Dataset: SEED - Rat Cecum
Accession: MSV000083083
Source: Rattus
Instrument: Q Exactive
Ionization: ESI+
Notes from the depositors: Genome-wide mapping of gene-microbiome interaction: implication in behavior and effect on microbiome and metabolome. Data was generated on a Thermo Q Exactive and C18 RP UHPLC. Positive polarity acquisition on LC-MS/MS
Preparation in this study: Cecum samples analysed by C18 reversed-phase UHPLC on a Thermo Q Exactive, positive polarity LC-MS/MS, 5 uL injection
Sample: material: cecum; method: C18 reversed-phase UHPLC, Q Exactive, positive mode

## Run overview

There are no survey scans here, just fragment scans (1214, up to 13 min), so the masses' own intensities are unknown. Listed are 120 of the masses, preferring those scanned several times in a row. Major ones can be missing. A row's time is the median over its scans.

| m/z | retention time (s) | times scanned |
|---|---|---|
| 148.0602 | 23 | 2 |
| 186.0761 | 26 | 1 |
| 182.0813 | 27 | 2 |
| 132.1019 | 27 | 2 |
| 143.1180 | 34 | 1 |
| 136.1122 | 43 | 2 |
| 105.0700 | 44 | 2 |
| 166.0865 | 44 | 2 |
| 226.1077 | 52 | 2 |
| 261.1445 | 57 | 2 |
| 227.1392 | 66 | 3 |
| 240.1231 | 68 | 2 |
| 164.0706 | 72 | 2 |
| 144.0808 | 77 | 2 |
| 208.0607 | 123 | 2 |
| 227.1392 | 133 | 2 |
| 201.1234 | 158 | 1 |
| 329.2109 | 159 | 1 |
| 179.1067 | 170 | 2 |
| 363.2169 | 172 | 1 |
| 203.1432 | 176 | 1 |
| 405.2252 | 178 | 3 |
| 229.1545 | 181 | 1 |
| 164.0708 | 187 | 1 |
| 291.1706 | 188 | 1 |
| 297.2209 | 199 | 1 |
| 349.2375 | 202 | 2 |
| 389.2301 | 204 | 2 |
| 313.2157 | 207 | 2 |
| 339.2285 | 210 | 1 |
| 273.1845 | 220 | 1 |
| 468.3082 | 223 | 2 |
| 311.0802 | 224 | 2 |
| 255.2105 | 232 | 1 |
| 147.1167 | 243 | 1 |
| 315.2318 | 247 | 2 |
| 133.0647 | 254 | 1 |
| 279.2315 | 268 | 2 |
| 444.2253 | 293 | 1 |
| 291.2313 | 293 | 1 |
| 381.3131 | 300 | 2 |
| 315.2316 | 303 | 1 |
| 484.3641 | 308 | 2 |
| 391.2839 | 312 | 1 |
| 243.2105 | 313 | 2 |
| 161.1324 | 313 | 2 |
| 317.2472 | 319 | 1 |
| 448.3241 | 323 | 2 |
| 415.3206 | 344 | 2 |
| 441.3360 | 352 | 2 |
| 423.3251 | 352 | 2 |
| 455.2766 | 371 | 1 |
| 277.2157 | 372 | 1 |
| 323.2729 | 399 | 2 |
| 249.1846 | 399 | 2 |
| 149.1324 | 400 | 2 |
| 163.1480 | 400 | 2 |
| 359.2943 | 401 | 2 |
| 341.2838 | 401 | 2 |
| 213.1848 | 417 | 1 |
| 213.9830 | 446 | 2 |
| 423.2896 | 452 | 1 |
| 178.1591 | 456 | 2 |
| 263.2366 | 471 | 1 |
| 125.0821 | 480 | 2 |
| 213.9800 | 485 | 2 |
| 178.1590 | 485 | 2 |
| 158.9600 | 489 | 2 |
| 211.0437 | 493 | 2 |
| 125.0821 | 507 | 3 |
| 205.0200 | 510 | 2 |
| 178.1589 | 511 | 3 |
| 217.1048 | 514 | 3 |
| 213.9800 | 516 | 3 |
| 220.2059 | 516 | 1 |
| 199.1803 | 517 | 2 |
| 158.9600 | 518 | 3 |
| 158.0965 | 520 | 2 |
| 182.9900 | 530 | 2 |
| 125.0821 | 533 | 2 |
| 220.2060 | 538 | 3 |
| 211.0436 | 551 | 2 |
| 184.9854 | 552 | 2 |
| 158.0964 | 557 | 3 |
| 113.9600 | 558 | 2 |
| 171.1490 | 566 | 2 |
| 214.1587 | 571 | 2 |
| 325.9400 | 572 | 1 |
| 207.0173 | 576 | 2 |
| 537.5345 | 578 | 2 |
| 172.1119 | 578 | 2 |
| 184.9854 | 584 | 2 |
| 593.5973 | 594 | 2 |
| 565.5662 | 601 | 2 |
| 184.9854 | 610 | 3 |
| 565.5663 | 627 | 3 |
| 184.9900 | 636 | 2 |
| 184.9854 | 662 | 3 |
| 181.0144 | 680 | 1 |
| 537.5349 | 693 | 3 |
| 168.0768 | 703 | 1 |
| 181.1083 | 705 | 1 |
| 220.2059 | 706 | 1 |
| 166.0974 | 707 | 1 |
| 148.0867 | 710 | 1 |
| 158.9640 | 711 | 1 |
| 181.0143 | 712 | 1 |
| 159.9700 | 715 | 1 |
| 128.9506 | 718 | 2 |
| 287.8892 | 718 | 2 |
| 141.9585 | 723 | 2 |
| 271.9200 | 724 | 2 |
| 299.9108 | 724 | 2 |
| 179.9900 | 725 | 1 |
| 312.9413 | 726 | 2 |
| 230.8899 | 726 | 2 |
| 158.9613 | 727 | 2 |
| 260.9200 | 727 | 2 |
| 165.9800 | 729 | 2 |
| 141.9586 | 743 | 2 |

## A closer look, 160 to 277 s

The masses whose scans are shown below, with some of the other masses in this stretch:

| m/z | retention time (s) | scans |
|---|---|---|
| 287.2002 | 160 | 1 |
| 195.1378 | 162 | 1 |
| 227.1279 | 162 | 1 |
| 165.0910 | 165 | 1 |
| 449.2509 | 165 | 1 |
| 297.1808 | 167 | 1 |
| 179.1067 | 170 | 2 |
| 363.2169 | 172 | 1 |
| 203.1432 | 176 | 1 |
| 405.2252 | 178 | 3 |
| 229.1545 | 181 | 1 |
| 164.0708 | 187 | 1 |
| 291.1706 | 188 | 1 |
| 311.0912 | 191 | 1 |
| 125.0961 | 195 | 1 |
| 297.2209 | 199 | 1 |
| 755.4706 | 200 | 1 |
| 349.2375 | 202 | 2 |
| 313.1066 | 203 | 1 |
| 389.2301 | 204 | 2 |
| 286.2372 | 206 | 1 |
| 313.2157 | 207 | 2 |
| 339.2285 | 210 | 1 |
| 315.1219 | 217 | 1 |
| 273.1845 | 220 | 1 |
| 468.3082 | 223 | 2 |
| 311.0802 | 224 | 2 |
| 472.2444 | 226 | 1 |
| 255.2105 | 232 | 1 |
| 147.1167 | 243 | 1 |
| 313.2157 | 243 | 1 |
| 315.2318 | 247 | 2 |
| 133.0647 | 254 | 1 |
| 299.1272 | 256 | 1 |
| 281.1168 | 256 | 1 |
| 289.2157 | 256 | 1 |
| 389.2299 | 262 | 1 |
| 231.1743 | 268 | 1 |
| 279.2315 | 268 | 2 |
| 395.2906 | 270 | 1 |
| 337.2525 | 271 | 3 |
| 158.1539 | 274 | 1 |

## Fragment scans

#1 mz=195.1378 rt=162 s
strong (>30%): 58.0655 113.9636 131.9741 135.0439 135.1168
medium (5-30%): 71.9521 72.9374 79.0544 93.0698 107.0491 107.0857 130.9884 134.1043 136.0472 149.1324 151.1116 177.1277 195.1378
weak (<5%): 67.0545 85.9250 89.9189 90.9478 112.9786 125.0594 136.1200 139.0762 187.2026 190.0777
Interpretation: Ion C12H19O2+, likely [M+H]+ of C12H18O2; structure open. Much of the strong signal is not assigned to this ion.

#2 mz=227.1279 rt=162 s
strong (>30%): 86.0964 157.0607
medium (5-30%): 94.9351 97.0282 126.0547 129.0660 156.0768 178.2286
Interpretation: Low-mass fragments fit 157.0607 C6H9N2O3+, 156.0768 C6H10N3O2+, 97.0282 C5H5O2+, 86.0964 C5H12N+. Possible markers: 86.0964 (leucine or isoleucine immonium). No formula scored well. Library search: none.

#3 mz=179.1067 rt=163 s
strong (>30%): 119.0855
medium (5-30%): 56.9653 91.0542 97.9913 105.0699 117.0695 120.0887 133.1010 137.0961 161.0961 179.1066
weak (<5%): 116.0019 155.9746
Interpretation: Ion C11H15O2+, likely [M+H]+ of C11H14O2; structure open. (p = 0.78).
Fragment ions:
- 179.1066 C11H15O2+ precursor
- 161.0961 C11H13O+ (loss of H2O)
- 137.0961 C9H13O+ (loss of C2H2O)
- 133.1010 C10H13+ (loss of CH2O2)
- 119.0855 C9H11+ (loss of C2H4O2)
- 117.0695 C9H9+ (loss of C2H6O2)
- 105.0699 C8H9+ (loss of C3H6O2)
- 91.0542 C7H7+ (loss of C4H8O2)

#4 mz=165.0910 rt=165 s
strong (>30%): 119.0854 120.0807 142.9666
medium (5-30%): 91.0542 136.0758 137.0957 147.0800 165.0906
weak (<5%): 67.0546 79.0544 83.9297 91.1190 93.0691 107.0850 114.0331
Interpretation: Neutral losses: CO to 137.0957, CH2O2 to 119.0854. Low-mass fragments fit 136.0758 C8H10NO+, 120.0807 C8H10N+, 119.0854 C9H11+, 91.0542 C7H7+. Possible markers: 120.0807 (phenylalanine immonium), 91.0542 (benzyl or tropylium). No formula scored well. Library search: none.

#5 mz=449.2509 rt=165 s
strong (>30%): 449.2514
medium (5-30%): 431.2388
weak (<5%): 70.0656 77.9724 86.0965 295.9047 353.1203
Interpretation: Low-mass fragments fit 86.0965 C5H12N+, 70.0656 C4H8N+. Possible markers: 86.0965 (leucine or isoleucine immonium), 70.0656 (proline immonium). Tentative formulas, best first: C20H37N2O9+, score 0.12. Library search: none.

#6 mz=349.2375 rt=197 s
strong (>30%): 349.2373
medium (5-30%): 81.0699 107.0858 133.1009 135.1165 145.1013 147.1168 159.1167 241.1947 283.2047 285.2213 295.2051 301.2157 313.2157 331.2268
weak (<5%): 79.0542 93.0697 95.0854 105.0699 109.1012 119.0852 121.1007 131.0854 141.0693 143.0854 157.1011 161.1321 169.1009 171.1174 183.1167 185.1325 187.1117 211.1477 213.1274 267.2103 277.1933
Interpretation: [M+H]+ of C21H32O4; best candidate, uncertain: Alfadolone, CC12CC(=O)C3C(CCC4CC(O)CCC43C)C1CCC2C(=O)CO. (p = 0.61). Class: Steroids and steroid derivatives.
Possible structures for C21H32O4 [M+H]+ (probability):
- Alfadolone, CC12CC(=O)C3C(CCC4CC(O)CCC43C)C1CCC2C(=O)CO (61%)
- CC(=O)C1(O)CCC2C3CCC4CC(O)CCC4(C)C3C(=O)CC21C (7%)
- CC12CCCCC1CCC1C2C2CC3(C(O)O2)C(C(=O)CO)CCC13 (5%)
- CC12CCC(O)CC1CCC1C2C(=O)CC2(C)C1CCC(=O)C2(C)O (4%)
- other (23%)
Fragment ions:
- 349.2373 C21H33O4+ precursor
- 331.2268 C21H31O3+ (loss of H2O)
- 313.2157 C21H29O2+ (loss of 2 H2O)
- 301.2157 C20H29O2+ (loss of CH4O2)
- 295.2051 C21H27O+ (loss of 3 H2O)
- 285.2213 C20H29O+ (loss of CH2O2 + H2O)
- 283.2047 C20H27O+
- 267.2103 C20H27+
- 241.1947 C18H25+ (loss of C3H8O4)
- 187.1117 C13H15O+ (loss of C8H18O3)
- 185.1325 C14H17+ (loss of C7H16O4)
- 183.1167 C14H15+
- 171.1174 C13H15+ (loss of C8H18O4)
- 169.1009 C13H13+
- 161.1321 C12H17+ (loss of C9H16O4)
- 159.1167 C12H15+ (loss of C9H18O4)
- 157.1011 C12H13+ (loss of C9H20O4)
- 147.1168 C11H15+
- 145.1013 C11H13+
- 143.0854 C11H11+
- 141.0693 C11H9+
- 135.1165 C10H15+
- 133.1009 C10H13+
- 131.0854 C10H11+
- 121.1007 C9H13+
- 119.0852 C9H11+
- 109.1012 C8H13+
- 107.0858 C8H11+
- 105.0699 C8H9+
- 95.0854 C7H11+
- 93.0697 C7H9+
- 81.0699 C6H9+
- 79.0542 C6H7+

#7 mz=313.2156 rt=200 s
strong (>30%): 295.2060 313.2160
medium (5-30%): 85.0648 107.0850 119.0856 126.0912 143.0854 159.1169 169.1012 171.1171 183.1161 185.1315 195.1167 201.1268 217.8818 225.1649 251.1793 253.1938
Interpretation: Comes out with scan 6, and the two masses fit one molecule, C21H32O4, as [M+H]+ there and [M+H-2H2O]+ here. That would make the ion C21H29O2+.
Possible structures (probability):
- CC(=O)C1CCC2C3=CC=C4CC(O)CCC4(C)C3=CCC12C as [M+H]+ (22%)
- CC(=O)C1CCC2(O)C3CC=C4CC(O)CCC4(C)C3CC(O)C12C as [M+H-2H2O]+ (4%)
- other (74%)
Fragment ions:
- 313.2160 C21H29O2+ precursor
- 295.2060 C21H27O+ (loss of H2O)
- 251.1793 C19H23+ (loss of C2H6O2)
- 201.1268 C14H17O+ (loss of C7H12O)
- 195.1167 C15H15+ (loss of C6H14O2)
- 185.1315 C14H17+ (loss of C7H12O2)
- 183.1161 C14H15+ (loss of C7H14O2)
- 171.1171 C13H15+ (loss of C8H14O2)
- 169.1012 C13H13+ (loss of C8H16O2)
- 159.1169 C12H15+ (loss of C9H14O2)
- 143.0854 C11H11+ (loss of C10H18O2)
- 119.0856 C9H11+ (loss of C12H18O2)
- 107.0850 C8H11+
- 85.0648 C5H9O+

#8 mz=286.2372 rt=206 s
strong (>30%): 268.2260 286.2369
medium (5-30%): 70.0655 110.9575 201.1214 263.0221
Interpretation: Ion formula C16H32NO3+; adduct and structure open. (p = 0.96).
Fragment ions:
- 286.2369 C16H32NO3+ precursor
- 268.2260 C16H30NO2+ (loss of H2O)
- 70.0655 C4H8N+

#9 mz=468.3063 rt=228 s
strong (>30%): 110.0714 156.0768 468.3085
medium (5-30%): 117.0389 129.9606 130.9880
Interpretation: Ion formula C24H42N3O6+; adduct and structure open. (p = 0.94). Class: Carboxylic acids and derivatives.
Fragment ions:
- 468.3085 C24H42N3O6+ precursor
- 156.0768 C6H10N3O2+
- 110.0714 C5H8N3+

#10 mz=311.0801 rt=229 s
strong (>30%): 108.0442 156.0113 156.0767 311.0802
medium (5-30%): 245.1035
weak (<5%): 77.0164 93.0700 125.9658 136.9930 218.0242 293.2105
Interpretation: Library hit: Sulfadimethoxine; C12H14N4O4S; [M+H]+; COc1cc(NS(=O)(=O)c2ccc(N)cc2)nc(OC)n1. (Benzenoids / Benzene and substituted derivatives).
Fragment ions:
- 311.0802 C12H15N4O4S+ precursor
- 245.1035 C12H13N4O2+ (loss of H2O2S)
- 156.0767 C6H10N3O2+ (*Nc1cc(OC)nc(OC)n1)
- 156.0113 C6H6NO2S+ (*S(=O)(=O)c1ccc(N)cc1)
- 108.0442 C6H6NO+

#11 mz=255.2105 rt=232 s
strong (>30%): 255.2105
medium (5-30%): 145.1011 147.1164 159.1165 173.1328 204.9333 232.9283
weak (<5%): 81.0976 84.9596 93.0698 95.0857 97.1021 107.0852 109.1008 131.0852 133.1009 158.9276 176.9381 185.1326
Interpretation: Ion formula C19H27+; adduct and structure open. (p = 1.00).
Possible structures for C19H30O2 [M+H-2H2O]+ (probability):
- CC12C=CCC1C1C(O)CC3CC(O)CCC3(C)C1CC2 (7%)
- CC12C=CC3C(CCC4CC(O)CCC43C)C1CCC2O (5%)
- Cetadiol, CC12CCC3C(CC=C4CC(O)CCC43C)C1CC(O)C2 (3%)
- other (85%)
Fragment ions:
- 255.2105 C19H27+ precursor
- 185.1326 C14H17+ (loss of C5H10)
- 173.1328 C13H17+ (loss of C6H10)
- 159.1165 C12H15+ (loss of C7H12)
- 147.1164 C11H15+ (loss of C8H12)
- 145.1011 C11H13+ (loss of C8H14)
- 133.1009 C10H13+ (loss of C9H14)
- 131.0852 C10H11+ (loss of C9H16)
- 109.1008 C8H13+ (loss of C11H14)
- 107.0852 C8H11+ (loss of C11H16)
- 97.1021 C7H13+ (loss of C12H14)
- 95.0857 C7H11+ (loss of C12H16)
- 93.0698 C7H9+ (loss of C12H18)

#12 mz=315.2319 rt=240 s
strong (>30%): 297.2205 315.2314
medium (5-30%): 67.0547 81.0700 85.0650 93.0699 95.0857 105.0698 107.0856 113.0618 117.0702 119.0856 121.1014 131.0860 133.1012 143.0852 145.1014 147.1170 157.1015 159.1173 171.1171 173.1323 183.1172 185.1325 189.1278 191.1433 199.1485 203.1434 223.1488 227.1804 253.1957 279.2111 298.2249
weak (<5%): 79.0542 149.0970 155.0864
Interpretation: Ion formula C21H31O2+; adduct and structure open. (p = 1.00). Class: Steroids and steroid derivatives.
Possible structures for C21H30O2 [M+H]+ (probability):
- CC(=O)C1CCC2=C3CC=C4CC(O)CCC4(C)C3CCC21C (24%)
- other (76%)
Fragment ions:
- 315.2314 C21H31O2+ precursor
- 297.2205 C21H29O+ (loss of H2O)
- 279.2111 C21H27+ (loss of 2 H2O)
- 253.1957 C19H25+ (loss of C2H6O2)
- 227.1804 C17H23+ (loss of C4H8O2)
- 203.1434 C14H19O+ (loss of C7H12O)
- 199.1485 C15H19+ (loss of C6H12O2)
- 191.1433 C13H19O+ (loss of C8H12O)
- 189.1278 C13H17O+ (loss of C8H14O)
- 185.1325 C14H17+ (loss of C7H14O2)
- 183.1172 C14H15+ (loss of C7H16O2)
- 173.1323 C13H17+ (loss of C8H14O2)
- 171.1171 C13H15+ (loss of C8H16O2)
- 159.1173 C12H15+ (loss of C9H16O2)
- 157.1015 C12H13+ (loss of C9H18O2)
- 155.0864 C12H11+ (loss of C9H20O2)
- 149.0970 C10H13O+ (loss of C11H18O)
- 147.1170 C11H15+ (loss of C10H16O2)
- 145.1014 C11H13+ (loss of C10H18O2)
- 143.0852 C11H11+ (loss of C10H20O2)
- 133.1012 C10H13+ (loss of C11H18O2)
- 131.0860 C10H11+ (loss of C11H20O2)
- 121.1014 C9H13+ (loss of C12H18O2)
- 119.0856 C9H11+ (loss of C12H20O2)
- 117.0702 C9H9+ (loss of C12H22O2)
- 107.0856 C8H11+
- 105.0698 C8H9+
- 95.0857 C7H11+
- 93.0699 C7H9+
- 85.0650 C5H9O+
- 81.0700 C6H9+
- 79.0542 C6H7+
- 67.0547 C5H7+

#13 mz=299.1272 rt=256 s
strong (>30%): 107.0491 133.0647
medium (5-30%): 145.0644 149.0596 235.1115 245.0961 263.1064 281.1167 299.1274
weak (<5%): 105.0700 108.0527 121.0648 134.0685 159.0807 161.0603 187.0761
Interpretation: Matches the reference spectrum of Enterolactone. Formula C18H18O4, ion [M+H]+, structure Oc1cccc(CC2C(=O)OCC2Cc2cccc(O)c2)c1. Belongs to Lignans, neolignans and related compounds > Furanoid lignans.
Fragment ions:
- 299.1274 C18H19O4+ precursor
- 281.1167 C18H17O3+ (loss of H2O)
- 263.1064 C18H15O2+ (loss of 2 H2O)
- 245.0961 C18H13O+ (loss of 3 H2O)
- 235.1115 C17H15O+ (loss of CH2O2 + H2O)
- 187.0761 C12H11O2+ (loss of C6H8O2)
- 161.0603 C10H9O2+ (loss of C8H10O2)
- 159.0807 C11H11O+ (loss of C7H8O3)
- 149.0596 C9H9O2+ (loss of C9H10O2)
- 145.0644 C10H9O+ (loss of C8H10O3)
- 133.0647 C9H9O+ (loss of C9H10O3)
- 121.0648 C8H9O+ (loss of C10H10O3)
- 107.0491 C7H7O+ (*Cc1cccc(O)c1)
- 105.0700 C8H9+ (loss of C10H10O4)

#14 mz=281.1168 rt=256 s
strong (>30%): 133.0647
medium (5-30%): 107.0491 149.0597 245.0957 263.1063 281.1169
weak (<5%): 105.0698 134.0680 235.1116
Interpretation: Comes out with scan 13, and together they fit one molecule, C18H18O4, as [M+H]+ there and [M+H-H2O]+ here. The ion is then C18H17O3+.
Fragment ions:
- 281.1169 C18H17O3+ precursor
- 263.1063 C18H15O2+ (loss of H2O)
- 245.0957 C18H13O+ (loss of 2 H2O)
- 149.0597 C9H9O2+ (loss of C9H8O)
- 133.0647 C9H9O+ (loss of C9H8O2)
- 107.0491 C7H7O+ (loss of C11H10O2)
- 105.0698 C8H9+ (loss of C10H8O3)

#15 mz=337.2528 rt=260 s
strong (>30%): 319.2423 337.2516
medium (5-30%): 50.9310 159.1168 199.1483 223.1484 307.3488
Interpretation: Best ion formula, uncertain: C24H33O+. (p = 0.82).
Fragment ions:
- 337.2516 C24H33O+ precursor
- 319.2423 C24H31+ (loss of H2O)
- 223.1484 C17H19+ (loss of C7H14O)
- 199.1483 C15H19+ (loss of C9H14O)
- 159.1168 C12H15+ (loss of C12H18O)

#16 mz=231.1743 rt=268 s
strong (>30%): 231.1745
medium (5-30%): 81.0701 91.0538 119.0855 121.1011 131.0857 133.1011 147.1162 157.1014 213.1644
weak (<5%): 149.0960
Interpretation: Ion formula C16H23O+; adduct and structure open. (p = 1.00).
Fragment ions:
- 231.1745 C16H23O+ precursor
- 213.1644 C16H21+ (loss of H2O)
- 157.1014 C12H13+ (loss of C4H10O)
- 149.0960 C10H13O+ (loss of C6H10)
- 147.1162 C11H15+ (loss of C5H8O)
- 133.1011 C10H13+ (loss of C6H10O)
- 131.0857 C10H11+ (loss of C6H12O)
- 121.1011 C9H13+ (loss of C7H10O)
- 119.0855 C9H11+ (loss of C7H12O)
- 91.0538 C7H7+ (loss of C9H16O)
- 81.0701 C6H9+ (loss of C10H14O)

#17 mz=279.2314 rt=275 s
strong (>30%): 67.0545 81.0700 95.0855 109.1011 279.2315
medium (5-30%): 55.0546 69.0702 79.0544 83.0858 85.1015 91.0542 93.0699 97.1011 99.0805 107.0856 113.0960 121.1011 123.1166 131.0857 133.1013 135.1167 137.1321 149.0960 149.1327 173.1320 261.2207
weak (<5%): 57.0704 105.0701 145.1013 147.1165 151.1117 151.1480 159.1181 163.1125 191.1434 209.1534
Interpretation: Ion formula C18H31O2+; adduct and structure open. (p = 1.00). Class: Fatty Acyls.
Fragment ions:
- 279.2315 C18H31O2+ precursor
- 261.2207 C18H29O+ (loss of H2O)
- 209.1534 C13H21O2+ (loss of C5H10)
- 151.1480 C11H19+ (loss of C7H12O2)
- 149.1327 C11H17+ (loss of C7H14O2)
- 149.0960 C10H13O+ (loss of C8H18O)
- 147.1165 C11H15+ (loss of C7H16O2)
- 145.1013 C11H13+
- 137.1321 C10H17+ (loss of C8H14O2)
- 135.1167 C10H15+ (loss of C8H16O2)
- 133.1013 C10H13+ (loss of C8H18O2)
- 131.0857 C10H11+
- 123.1166 C9H15+ (loss of C9H16O2)
- 121.1011 C9H13+ (loss of C9H18O2)
- 113.0960 C7H13O+ (loss of C11H18O)
- 109.1011 C8H13+ (loss of C10H18O2)
- 107.0856 C8H11+ (loss of C10H20O2)
- 105.0701 C8H9+ (loss of C10H22O2)
- 99.0805 C6H11O+ (loss of C12H20O)
- 97.1011 C7H13+ (loss of C11H18O2)
- 95.0855 C7H11+ (loss of C11H20O2)
- 93.0699 C7H9+ (loss of C11H22O2)
- 91.0542 C7H7+ (loss of C11H24O2)
- 85.1015 C6H13+ (loss of C12H18O2)
- 83.0858 C6H11+ (loss of C12H20O2)
- 81.0700 C6H9+ (loss of C12H22O2)
- 79.0544 C6H7+
- 69.0702 C5H9+
- 67.0545 C5H7+
- 55.0546 C4H7+

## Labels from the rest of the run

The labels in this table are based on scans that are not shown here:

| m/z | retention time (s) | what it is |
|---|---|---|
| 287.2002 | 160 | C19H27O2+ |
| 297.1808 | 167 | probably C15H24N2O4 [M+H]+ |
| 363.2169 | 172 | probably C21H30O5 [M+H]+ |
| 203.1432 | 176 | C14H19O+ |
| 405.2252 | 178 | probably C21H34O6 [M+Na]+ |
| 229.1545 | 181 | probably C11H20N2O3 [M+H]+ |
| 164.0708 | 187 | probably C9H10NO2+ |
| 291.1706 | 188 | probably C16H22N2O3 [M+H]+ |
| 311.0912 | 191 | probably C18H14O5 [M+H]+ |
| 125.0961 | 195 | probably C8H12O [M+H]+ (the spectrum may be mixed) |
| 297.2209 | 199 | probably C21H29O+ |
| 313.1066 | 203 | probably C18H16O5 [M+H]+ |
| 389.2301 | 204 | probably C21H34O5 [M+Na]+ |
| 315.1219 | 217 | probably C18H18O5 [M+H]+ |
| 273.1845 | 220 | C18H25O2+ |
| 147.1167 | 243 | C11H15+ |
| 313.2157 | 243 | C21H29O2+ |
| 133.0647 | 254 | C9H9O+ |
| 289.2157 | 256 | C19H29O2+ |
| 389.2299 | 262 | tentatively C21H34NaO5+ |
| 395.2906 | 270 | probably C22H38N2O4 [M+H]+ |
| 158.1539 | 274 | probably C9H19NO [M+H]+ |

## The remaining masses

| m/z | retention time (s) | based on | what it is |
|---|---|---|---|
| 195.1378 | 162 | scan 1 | probably C12H18O2 [M+H]+ (the spectrum may be mixed) |
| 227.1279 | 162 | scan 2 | unknown |
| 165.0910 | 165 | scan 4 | unknown |
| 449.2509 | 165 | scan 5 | unknown |
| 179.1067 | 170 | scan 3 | probably C11H14O2 [M+H]+ |
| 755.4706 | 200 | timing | probably [2M+Na]+ of the molecule that gives 389.2301 (C21H34O5) |
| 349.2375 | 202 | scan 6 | tentatively Alfadolone, C21H32O4 [M+H]+ |
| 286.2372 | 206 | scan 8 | C16H32NO3+ |
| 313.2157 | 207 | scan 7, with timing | probably [M+H-2H2O]+ of the molecule that gives 349.2375 (tentatively Alfadolone) |
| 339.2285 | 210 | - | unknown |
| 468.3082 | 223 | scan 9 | C24H42N3O6+ |
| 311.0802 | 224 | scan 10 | putatively Sulfadimethoxine, C12H14N4O4S [M+H]+, often an added standard |
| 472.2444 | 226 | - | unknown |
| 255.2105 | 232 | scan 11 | C19H27+ |
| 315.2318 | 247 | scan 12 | C21H31O2+ |
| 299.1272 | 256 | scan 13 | putatively Enterolactone, C18H18O4 [M+H]+ |
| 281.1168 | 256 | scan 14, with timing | probably [M+H-H2O]+ of the molecule that gives 299.1272 (putatively Enterolactone) |
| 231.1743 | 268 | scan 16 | C16H23O+ |
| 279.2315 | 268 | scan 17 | C18H31O2+ |
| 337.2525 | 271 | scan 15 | tentatively C24H33O+ |

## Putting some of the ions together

- At 202 s, 2 masses probably come from one molecule, tentatively Alfadolone (C21H32O4): 349.2375 [M+H]+ and 313.2157 [M+H-2H2O]+.
- At 204 s, 2 masses probably come from one molecule, C21H34O5: 389.2301 [M+Na]+ and 755.4706 [2M+Na]+.
- At 256 s, 2 masses probably come from one molecule, putatively Enterolactone (C18H18O4): 299.1272 [M+H]+ and 281.1168 [M+H-H2O]+.